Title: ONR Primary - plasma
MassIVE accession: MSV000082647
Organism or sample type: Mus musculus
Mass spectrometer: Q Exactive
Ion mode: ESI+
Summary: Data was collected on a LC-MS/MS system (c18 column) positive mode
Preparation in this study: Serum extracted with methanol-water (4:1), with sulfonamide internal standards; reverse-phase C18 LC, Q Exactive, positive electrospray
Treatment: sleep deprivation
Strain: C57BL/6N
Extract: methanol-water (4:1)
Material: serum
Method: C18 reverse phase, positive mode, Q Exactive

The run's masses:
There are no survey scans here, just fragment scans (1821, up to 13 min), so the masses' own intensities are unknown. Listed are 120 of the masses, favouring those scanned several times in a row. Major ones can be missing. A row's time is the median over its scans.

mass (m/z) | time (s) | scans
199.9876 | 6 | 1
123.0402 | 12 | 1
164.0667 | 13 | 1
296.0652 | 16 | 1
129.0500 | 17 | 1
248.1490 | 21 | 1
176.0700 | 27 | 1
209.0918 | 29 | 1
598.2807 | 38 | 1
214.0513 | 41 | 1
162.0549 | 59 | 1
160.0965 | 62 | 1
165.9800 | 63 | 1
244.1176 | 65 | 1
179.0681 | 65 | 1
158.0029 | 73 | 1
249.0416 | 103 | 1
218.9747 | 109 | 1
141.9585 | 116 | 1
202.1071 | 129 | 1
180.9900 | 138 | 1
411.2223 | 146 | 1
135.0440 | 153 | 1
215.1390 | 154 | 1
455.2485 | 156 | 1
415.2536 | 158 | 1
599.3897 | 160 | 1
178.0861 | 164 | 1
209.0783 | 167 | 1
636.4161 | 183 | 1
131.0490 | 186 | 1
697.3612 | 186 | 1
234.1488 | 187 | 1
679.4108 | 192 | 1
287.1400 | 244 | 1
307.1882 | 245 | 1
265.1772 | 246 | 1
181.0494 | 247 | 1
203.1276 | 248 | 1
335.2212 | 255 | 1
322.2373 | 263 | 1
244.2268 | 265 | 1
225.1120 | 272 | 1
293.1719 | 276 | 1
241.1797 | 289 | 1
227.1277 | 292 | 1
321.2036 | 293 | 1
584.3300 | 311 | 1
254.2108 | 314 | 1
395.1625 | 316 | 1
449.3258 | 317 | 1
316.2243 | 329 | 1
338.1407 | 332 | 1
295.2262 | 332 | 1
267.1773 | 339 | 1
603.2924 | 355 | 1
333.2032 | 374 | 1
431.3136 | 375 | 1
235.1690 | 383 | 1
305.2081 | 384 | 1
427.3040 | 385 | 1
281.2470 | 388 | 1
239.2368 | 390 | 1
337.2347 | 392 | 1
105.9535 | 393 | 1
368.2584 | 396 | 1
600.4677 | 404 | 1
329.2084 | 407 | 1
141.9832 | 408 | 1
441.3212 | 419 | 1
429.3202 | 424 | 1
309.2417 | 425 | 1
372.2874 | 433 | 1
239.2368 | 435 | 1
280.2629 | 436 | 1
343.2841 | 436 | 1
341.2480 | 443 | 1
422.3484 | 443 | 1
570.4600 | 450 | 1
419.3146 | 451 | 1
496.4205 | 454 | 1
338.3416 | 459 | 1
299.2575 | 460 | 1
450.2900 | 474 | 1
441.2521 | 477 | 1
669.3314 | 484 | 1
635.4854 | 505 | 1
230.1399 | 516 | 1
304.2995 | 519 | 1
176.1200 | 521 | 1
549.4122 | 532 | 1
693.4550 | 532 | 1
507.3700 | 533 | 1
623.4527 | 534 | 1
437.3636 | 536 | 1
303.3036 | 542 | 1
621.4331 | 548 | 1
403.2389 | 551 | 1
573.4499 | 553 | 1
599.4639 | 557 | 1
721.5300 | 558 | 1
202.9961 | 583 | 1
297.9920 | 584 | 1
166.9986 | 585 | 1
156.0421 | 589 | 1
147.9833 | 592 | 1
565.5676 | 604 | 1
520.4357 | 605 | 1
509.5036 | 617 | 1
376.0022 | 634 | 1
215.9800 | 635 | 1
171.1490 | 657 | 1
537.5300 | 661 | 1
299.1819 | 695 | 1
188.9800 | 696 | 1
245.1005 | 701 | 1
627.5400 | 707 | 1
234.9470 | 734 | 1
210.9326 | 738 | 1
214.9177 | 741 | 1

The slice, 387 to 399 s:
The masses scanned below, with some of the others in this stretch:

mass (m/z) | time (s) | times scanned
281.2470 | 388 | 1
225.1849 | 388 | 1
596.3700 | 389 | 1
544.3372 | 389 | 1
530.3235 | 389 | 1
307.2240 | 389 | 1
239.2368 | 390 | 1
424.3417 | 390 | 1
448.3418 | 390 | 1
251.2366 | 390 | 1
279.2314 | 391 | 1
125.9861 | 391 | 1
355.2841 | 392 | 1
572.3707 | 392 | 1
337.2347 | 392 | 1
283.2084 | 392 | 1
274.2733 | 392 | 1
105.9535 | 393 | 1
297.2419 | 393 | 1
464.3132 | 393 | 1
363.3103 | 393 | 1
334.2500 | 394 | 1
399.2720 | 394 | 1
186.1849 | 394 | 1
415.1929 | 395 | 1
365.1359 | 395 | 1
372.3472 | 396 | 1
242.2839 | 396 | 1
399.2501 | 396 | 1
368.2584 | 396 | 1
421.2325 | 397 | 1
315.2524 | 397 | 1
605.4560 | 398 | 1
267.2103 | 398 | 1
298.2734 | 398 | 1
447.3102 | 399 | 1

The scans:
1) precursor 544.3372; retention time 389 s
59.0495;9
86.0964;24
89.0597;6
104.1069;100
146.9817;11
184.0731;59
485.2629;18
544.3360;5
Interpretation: Probably LPC 20:4, C28H50NO7P, as [M+H]+.
Peaks:
- 59.0495 C3H7O+
- 86.0964 C5H12N+
- 104.1069 C5H14NO+
- 184.0731 C5H15NO4P+
- 544.3360 C28H51NO7P+ precursor

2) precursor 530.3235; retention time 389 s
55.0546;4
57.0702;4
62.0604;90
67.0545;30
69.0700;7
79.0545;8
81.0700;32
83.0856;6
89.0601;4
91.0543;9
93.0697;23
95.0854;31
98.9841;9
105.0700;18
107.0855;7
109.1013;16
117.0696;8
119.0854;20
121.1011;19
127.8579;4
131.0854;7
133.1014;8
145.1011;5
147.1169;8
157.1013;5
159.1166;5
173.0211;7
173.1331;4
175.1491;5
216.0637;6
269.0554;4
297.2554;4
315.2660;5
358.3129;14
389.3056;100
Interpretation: Lipid: LPE 22:4 (C27H48NO7P, [M+H]+).
Peaks:
- 55.0546 C4H7+
- 57.0702 C4H9+
- 62.0604 C2H8NO+
- 67.0545 C5H7+
- 69.0700 C5H9+
- 79.0545 C6H7+
- 81.0700 C6H9+
- 83.0856 C6H11+
- 91.0543 C7H7+
- 93.0697 C7H9+
- 95.0854 C7H11+
- 98.9841 H4O4P+
- 105.0700 C8H9+
- 107.0855 C8H11+
- 109.1013 C8H13+
- 117.0696 C9H9+
- 119.0854 C9H11+
- 121.1011 C9H13+
- 131.0854 C10H11+
- 133.1014 C10H13+
- 145.1011 C11H13+
- 147.1169 C11H15+
- 157.1013 C12H13+
- 159.1166 C12H15+
- 173.0211 C3H10O6P+
- 173.1331 C13H17+
- 216.0637 C5H15NO6P+
- 389.3056 C25H41O3+

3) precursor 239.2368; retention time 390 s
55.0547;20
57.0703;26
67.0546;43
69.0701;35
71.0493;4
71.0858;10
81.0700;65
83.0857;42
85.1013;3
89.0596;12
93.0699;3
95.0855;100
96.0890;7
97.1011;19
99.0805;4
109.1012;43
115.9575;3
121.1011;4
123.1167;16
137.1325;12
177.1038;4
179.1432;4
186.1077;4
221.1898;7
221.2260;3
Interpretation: Ion formula C16H31O+; adduct and structure open.
Peaks:
- 55.0547 C4H7+
- 57.0703 C4H9+
- 67.0546 C5H7+
- 69.0701 C5H9+
- 71.0858 C5H11+
- 81.0700 C6H9+
- 83.0857 C6H11+
- 95.0855 C7H11+
- 97.1011 C7H13+
- 99.0805 C6H11O+
- 109.1012 C8H13+
- 121.1011 C9H13+
- 123.1167 C9H15+
- 137.1325 C10H17+

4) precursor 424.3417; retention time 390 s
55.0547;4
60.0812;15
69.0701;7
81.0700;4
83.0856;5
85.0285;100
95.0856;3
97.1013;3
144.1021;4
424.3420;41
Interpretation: Ion formula C25H46NO4+; adduct and structure open.
Peaks:
- 60.0812 C3H10N+
- 69.0701 C5H9+
- 83.0856 C6H11+
- 85.0285 C4H5O2+
- 424.3420 C25H46NO4+ precursor

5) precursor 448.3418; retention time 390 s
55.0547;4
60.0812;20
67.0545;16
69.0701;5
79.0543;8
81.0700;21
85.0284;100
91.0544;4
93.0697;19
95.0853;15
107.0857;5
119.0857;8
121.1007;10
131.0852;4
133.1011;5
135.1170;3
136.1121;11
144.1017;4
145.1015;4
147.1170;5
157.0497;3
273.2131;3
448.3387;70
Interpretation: Lipid CAR 20:4 (C27H45NO4, [M+H]+), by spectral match.
Peaks:
- 55.0547 C4H7+
- 60.0812 C3H10N+
- 67.0545 C5H7+
- 69.0701 C5H9+
- 79.0543 C6H7+
- 81.0700 C6H9+
- 85.0284 C4H5O2+
- 91.0544 C7H7+
- 93.0697 C7H9+
- 95.0853 C7H11+
- 107.0857 C8H11+
- 119.0857 C9H11+
- 121.1007 C9H13+
- 131.0852 C10H11+
- 133.1011 C10H13+
- 135.1170 C10H15+
- 144.1017 C7H14NO2+
- 145.1015 C11H13+
- 147.1170 C11H15+
- 157.0497 C7H9O4+
- 448.3387 C27H46NO4+ precursor

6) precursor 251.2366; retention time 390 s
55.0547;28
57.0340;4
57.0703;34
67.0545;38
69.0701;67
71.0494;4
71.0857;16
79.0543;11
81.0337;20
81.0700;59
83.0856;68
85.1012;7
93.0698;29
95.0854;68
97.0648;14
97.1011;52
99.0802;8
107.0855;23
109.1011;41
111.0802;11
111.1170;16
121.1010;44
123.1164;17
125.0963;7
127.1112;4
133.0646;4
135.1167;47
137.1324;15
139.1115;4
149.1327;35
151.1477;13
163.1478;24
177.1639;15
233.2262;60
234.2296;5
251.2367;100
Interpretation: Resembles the [M+H-H2O]+ spectrum of FA 18:1 (m/z 265.2526); the precursor differs by -CH2. Ion formula C17H31O+.
Peaks:
- 55.0547 C4H7+
- 57.0340 C3H5O+
- 57.0703 C4H9+
- 67.0545 C5H7+
- 69.0701 C5H9+
- 71.0494 C4H7O+
- 71.0857 C5H11+
- 79.0543 C6H7+
- 81.0700 C6H9+
- 83.0856 C6H11+
- 85.1012 C6H13+
- 93.0698 C7H9+
- 95.0854 C7H11+
- 97.0648 C6H9O+
- 97.1011 C7H13+
- 99.0802 C6H11O+
- 107.0855 C8H11+
- 109.1011 C8H13+
- 111.0802 C7H11O+
- 111.1170 C8H15+
- 121.1010 C9H13+
- 123.1164 C9H15+
- 125.0963 C8H13O+
- 127.1112 C8H15O+
- 135.1167 C10H15+
- 137.1324 C10H17+
- 139.1115 C9H15O+
- 149.1327 C11H17+
- 151.1477 C11H19+
- 163.1478 C12H19+ (loss of C5H12O)
- 177.1639 C13H21+ (loss of C4H10O)
- 233.2262 C17H29+ (loss of H2O)
- 251.2367 C17H31O+ precursor

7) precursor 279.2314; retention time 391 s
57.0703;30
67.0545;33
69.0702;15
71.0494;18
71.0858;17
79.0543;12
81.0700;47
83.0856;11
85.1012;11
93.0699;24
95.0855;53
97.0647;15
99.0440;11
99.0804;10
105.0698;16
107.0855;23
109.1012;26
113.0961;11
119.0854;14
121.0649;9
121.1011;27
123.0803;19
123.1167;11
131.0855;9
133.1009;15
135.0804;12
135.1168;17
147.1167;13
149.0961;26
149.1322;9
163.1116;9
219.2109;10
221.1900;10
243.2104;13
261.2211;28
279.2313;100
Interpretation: Ion formula C18H31O2+; adduct and structure open. Class: Fatty Acyls.
Peaks:
- 57.0703 C4H9+
- 67.0545 C5H7+
- 69.0702 C5H9+
- 71.0494 C4H7O+
- 71.0858 C5H11+
- 79.0543 C6H7+
- 81.0700 C6H9+
- 83.0856 C6H11+
- 85.1012 C6H13+
- 93.0699 C7H9+
- 95.0855 C7H11+
- 97.0647 C6H9O+
- 99.0440 C5H7O2+
- 99.0804 C6H11O+
- 105.0698 C8H9+
- 107.0855 C8H11+
- 109.1012 C8H13+
- 113.0961 C7H13O+
- 119.0854 C9H11+
- 121.0649 C8H9O+
- 121.1011 C9H13+
- 123.0803 C8H11O+
- 123.1167 C9H15+
- 131.0855 C10H11+
- 133.1009 C10H13+
- 135.0804 C9H11O+
- 135.1168 C10H15+
- 147.1167 C11H15+
- 149.0961 C10H13O+
- 149.1322 C11H17+
- 163.1116 C11H15O+
- 219.2109 C16H27+ (loss of C2H4O2)
- 221.1900 C15H25O+ (loss of C3H6O)
- 243.2104 C18H27+ (loss of 2 H2O)
- 261.2211 C18H29O+ (loss of H2O)
- 279.2313 C18H31O2+ precursor

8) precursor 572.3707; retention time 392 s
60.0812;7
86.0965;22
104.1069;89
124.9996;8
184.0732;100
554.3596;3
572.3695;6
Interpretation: Level 3: LPC 22:4 | C30H54NO7P | [M+H]+.
Peaks:
- 60.0812 C3H10N+
- 86.0965 C5H12N+
- 104.1069 C5H14NO+
- 124.9996 C2H6O4P+
- 184.0732 C5H15NO4P+
- 572.3695 C30H55NO7P+ precursor

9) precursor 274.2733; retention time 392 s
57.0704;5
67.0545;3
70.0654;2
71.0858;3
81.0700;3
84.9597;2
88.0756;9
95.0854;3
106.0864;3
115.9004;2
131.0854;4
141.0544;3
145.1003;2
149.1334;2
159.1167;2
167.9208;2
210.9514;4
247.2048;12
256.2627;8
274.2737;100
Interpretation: Ion C16H36NO2+, likely [M+H]+ of C16H35NO2; structure open.
Candidates, with the chance of each:
- Lauryldiethanolamine, CCCCCCCCCCCCN(CCO)CCO as [M+H]+: 0.33
- Palmitic acid, CCCCCCCCCCCCCCCC(=O)O as [M+NH4]+: 0.10
- none of these: 0.57
Peaks:
- 57.0704 C4H9+
- 67.0545 C5H7+
- 70.0654 C4H8N+
- 71.0858 C5H11+
- 81.0700 C6H9+
- 88.0756 C4H10NO+
- 95.0854 C7H11+
- 106.0864 C4H12NO2+
- 149.1334 C11H17+
- 256.2627 C16H34NO+ (loss of H2O)
- 274.2737 C16H36NO2+ precursor

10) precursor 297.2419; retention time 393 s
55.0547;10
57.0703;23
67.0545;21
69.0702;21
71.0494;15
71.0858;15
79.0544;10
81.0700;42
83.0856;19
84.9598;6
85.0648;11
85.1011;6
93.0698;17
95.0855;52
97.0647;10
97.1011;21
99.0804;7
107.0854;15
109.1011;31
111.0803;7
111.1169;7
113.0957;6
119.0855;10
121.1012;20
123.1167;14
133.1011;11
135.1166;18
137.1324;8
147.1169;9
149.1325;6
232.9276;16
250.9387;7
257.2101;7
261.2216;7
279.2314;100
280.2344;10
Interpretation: Ion formula C18H33O3+; adduct and structure open.
Peaks:
- 55.0547 C4H7+
- 57.0703 C4H9+
- 67.0545 C5H7+
- 69.0702 C5H9+
- 71.0494 C4H7O+
- 71.0858 C5H11+
- 79.0544 C6H7+
- 81.0700 C6H9+
- 83.0856 C6H11+
- 85.0648 C5H9O+
- 85.1011 C6H13+
- 93.0698 C7H9+
- 95.0855 C7H11+
- 97.0647 C6H9O+
- 97.1011 C7H13+
- 99.0804 C6H11O+
- 107.0854 C8H11+
- 109.1011 C8H13+
- 111.0803 C7H11O+
- 111.1169 C8H15+
- 113.0957 C7H13O+
- 119.0855 C9H11+
- 121.1012 C9H13+
- 123.1167 C9H15+
- 133.1011 C10H13+
- 135.1166 C10H15+
- 137.1324 C10H17+
- 147.1169 C11H15+
- 149.1325 C11H17+
- 257.2101 C15H29O3+ (loss of C3H4)
- 261.2216 C18H29O+ (loss of 2 H2O)
- 279.2314 C18H31O2+ (loss of H2O)

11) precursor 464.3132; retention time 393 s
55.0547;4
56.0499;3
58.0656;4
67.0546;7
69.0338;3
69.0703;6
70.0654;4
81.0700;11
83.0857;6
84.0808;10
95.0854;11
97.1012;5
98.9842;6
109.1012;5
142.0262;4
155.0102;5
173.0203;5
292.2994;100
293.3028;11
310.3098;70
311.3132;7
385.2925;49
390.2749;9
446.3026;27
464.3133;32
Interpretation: Ion C23H47NO6P+, likely [M+H]+ of C23H46NO6P; structure open.
Candidates for C23H46NO6P [M+H]+, with the chance of each:
- CCCCCC=CCC=CCCCCCCCCNCCOP(=O)(O)OCC(O)CO (in silico): 0.13
- none of these: 0.87
Peaks:
- 55.0547 C4H7+
- 67.0546 C5H7+
- 69.0703 C5H9+
- 81.0700 C6H9+
- 83.0857 C6H11+
- 84.0808 C5H10N+
- 95.0854 C7H11+
- 97.1012 C7H13+
- 98.9842 H4O4P+
- 109.1012 C8H13+
- 142.0262 C2H9NO4P+
- 155.0102 C3H8O5P+
- 173.0203 C3H10O6P+
- 292.2994 C20H38N+
- 310.3098 C20H40NO+
- 446.3026 C23H45NO5P+ (loss of H2O)
- 464.3133 C23H47NO6P+ precursor

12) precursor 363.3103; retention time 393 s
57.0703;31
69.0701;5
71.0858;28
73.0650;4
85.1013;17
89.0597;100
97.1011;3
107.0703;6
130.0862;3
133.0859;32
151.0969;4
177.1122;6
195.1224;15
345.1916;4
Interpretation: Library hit: 3,6,9,12-Tetraoxatetracosan-1-ol; C20H42O5; [M+H]+; C(CCCCCCCCCC)COCCOCCOCCOCCO. Chain, branch and double-bond positions are not determined.
Peaks:
- 57.0703 C4H9+
- 69.0701 C5H9+
- 71.0858 C5H11+
- 73.0650 C4H9O+
- 85.1013 C6H13+
- 97.1011 C7H13+
- 107.0703 C4H11O3+
- 151.0969 C6H15O4+
- 195.1224 C8H19O5+

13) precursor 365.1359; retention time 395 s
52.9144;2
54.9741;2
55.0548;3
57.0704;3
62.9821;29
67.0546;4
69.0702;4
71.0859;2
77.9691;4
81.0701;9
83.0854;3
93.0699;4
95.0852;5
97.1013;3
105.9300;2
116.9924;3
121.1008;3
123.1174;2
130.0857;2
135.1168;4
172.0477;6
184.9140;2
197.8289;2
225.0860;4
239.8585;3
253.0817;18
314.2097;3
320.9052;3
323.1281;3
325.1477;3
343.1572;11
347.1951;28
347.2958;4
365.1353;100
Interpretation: Tentative composition C20H22NaO5+. A better scan would help confirm this.

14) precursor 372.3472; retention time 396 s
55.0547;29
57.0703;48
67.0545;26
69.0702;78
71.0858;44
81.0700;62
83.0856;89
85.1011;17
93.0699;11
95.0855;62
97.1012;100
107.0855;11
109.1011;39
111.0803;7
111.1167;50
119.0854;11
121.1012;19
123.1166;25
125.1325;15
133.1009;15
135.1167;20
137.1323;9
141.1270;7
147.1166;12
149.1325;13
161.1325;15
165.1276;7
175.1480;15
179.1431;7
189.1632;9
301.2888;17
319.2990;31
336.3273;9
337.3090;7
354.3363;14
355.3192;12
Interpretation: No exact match. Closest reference: FA 22:1 amide ([M+H]+ 338.3417), shifted by +34.0055 (+H2O2). That gives C22H45NO3 ([M+H]+). Treat the relationship as a lead only.
Peaks:
- 55.0547 C4H7+
- 57.0703 C4H9+
- 67.0545 C5H7+
- 69.0702 C5H9+
- 71.0858 C5H11+
- 81.0700 C6H9+
- 83.0856 C6H11+
- 85.1011 C6H13+
- 93.0699 C7H9+
- 95.0855 C7H11+
- 97.1012 C7H13+
- 107.0855 C8H11+
- 109.1011 C8H13+
- 111.0803 C7H11O+
- 111.1167 C8H15+
- 121.1012 C9H13+
- 123.1166 C9H15+
- 125.1325 C9H17+
- 135.1167 C10H15+
- 137.1323 C10H17+
- 149.1325 C11H17+
- 337.3090 C22H41O2+ (loss of H2O + NH3)
- 355.3192 C22H43O3+ (loss of NH3)

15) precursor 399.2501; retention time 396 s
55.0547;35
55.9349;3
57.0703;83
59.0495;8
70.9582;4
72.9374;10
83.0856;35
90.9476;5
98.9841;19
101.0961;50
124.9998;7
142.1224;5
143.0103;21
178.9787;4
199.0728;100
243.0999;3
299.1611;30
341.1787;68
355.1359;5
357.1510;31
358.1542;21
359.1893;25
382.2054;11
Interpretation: [M+H]+ of C18H39O7P; best candidate, uncertain: Tri(butoxyethyl)phosphate, CCCCOCCOP(=O)(OCCOCCCC)OCCOCCCC. Class: Organic phosphoric acids and derivatives.
Candidates for C18H39O7P [M+H]+, with the chance of each:
- Tri(butoxyethyl)phosphate, CCCCOCCOP(=O)(OCCOCCCC)OCCOCCCC: 0.65
- tris(2-butan-2-yloxyethyl) phosphate, CCC(C)OCCOP(=O)(OCCOC(C)CC)OCCOC(C)CC: 0.05
- tris[2-(2-methylpropoxy)ethyl] phosphate, CC(C)COCCOP(=O)(OCCOCC(C)C)OCCOCC(C)C: 0.05
- none of these: 0.25
Peaks:
- 55.0547 C4H7+
- 57.0703 C4H9+
- 59.0495 C3H7O+
- 83.0856 C6H11+
- 98.9841 H4O4P+
- 101.0961 C6H13O+
- 124.9998 C2H6O4P+
- 143.0103 C2H8O5P+
- 199.0728 C6H16O5P+
- 299.1611 C12H28O6P+

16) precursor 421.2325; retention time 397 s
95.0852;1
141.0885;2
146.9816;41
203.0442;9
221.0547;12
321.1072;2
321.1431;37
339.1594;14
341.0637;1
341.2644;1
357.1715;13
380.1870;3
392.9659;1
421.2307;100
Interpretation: Elutes with scan 15, and together they fit one molecule, C18H39O7P, as [M+H]+ there and [M+Na]+ here. The ion is then C18H39NaO7P+.
Candidates for C18H39O7P [M+Na]+, with the chance of each:
- Tri(butoxyethyl)phosphate, CCCCOCCOP(=O)(OCCOCCCC)OCCOCCCC: 0.17
- none of these: 0.83
Peaks:
- 141.0885 C6H14NaO2+
- 146.9816 C2H5NaO4P+
- 203.0442 C6H13NaO4P+
- 221.0547 C6H15NaO5P+
- 321.1072 C11H23NaO7P+
- 321.1431 C12H27NaO6P+
- 421.2307 C18H39NaO7P+ precursor

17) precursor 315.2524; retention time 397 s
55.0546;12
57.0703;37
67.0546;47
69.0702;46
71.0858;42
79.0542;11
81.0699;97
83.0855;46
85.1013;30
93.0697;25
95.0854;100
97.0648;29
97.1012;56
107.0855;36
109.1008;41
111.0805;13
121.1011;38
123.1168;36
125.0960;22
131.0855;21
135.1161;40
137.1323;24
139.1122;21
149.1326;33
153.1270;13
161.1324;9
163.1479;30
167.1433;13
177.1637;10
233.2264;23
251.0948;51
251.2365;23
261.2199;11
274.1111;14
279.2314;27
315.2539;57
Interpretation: Tentatively Octadecanedioic acid, O=C(O)CCCCCCCCCCCCCCCCC(=O)O or a related isomer (C18H34O4, [M+H]+).
Peaks:
- 55.0546 C4H7+
- 57.0703 C4H9+
- 67.0546 C5H7+
- 69.0702 C5H9+
- 71.0858 C5H11+
- 79.0542 C6H7+
- 81.0699 C6H9+
- 83.0855 C6H11+
- 85.1013 C6H13+
- 93.0697 C7H9+
- 95.0854 C7H11+
- 97.0648 C6H9O+
- 97.1012 C7H13+
- 107.0855 C8H11+
- 109.1008 C8H13+
- 111.0805 C7H11O+
- 121.1011 C9H13+
- 123.1168 C9H15+
- 125.0960 C8H13O+
- 131.0855 C10H11+
- 135.1161 C10H15+
- 137.1323 C10H17+
- 139.1122 C9H15O+
- 149.1326 C11H17+
- 153.1270 C10H17O+
- 161.1324 C12H17+
- 163.1479 C12H19+
- 167.1433 C11H19O+
- 233.2264 C17H29+
- 251.2365 C17H31O+ (loss of CH2O2 + H2O)
- 279.2314 C18H31O2+ (loss of 2 H2O)
- 315.2539 C18H35O4+ precursor

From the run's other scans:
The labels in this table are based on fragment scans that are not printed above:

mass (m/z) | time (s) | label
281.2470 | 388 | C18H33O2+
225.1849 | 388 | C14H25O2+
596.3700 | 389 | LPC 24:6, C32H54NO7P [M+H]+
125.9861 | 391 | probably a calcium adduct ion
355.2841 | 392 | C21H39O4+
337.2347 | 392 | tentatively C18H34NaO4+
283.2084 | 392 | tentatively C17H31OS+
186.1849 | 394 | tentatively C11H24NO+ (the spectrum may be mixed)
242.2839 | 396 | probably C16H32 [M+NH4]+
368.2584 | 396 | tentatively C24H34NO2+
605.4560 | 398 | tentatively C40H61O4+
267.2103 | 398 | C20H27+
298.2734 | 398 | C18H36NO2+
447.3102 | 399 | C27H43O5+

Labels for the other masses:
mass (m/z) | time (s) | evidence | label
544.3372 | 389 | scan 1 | likely LPC 20:4, C28H50NO7P [M+H]+
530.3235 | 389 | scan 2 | LPE 22:4, C27H48NO7P [M+H]+
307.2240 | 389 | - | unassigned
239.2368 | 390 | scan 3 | C16H31O+
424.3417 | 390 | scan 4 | C25H46NO4+
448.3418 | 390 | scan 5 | putatively CAR 20:4, C27H45NO4 [M+H]+
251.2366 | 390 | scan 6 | C17H31O+
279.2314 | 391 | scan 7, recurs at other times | C18H31O2+ (perhaps background, or a peak's tail)
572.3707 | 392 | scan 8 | LPC 22:4, C30H54NO7P [M+H]+
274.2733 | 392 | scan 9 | probably C16H35NO2 [M+H]+
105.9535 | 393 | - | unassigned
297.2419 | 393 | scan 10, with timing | probably [M+H-H2O]+ of the molecule that gives 315.2524 (tentatively Octadecanedioic acid or an isomer)
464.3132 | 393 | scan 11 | probably C23H46NO6P [M+H]+
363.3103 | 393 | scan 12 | putatively 3,6,9,12-Tetraoxatetracosan-1-ol or an isomer, C20H42O5 [M+H]+, usually a lab contaminant
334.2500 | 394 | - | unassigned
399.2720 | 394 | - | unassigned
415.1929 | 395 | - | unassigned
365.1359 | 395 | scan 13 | tentatively C20H22NaO5+
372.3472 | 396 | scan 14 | probably C22H45NO3 [M+H]+
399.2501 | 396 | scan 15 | tentatively Tri(butoxyethyl)phosphate, C18H39O7P [M+H]+, usually a lab contaminant
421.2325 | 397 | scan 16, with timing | probably [M+Na]+ of the molecule that gives 399.2501 (tentatively Tri(butoxyethyl)phosphate), usually a lab contaminant
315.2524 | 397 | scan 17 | tentatively Octadecanedioic acid or an isomer, C18H34O4 [M+H]+

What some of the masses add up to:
- At 396 s, 2 masses probably come from one molecule, tentatively Tri(butoxyethyl)phosphate (C18H39O7P), usually a lab contaminant: 399.2501 [M+H]+ and 421.2325 [M+Na]+.
- At 397 s, 2 masses probably come from one molecule, tentatively Octadecanedioic acid or an isomer (C18H34O4): 315.2524 [M+H]+ and 297.2419 [M+H-H2O]+.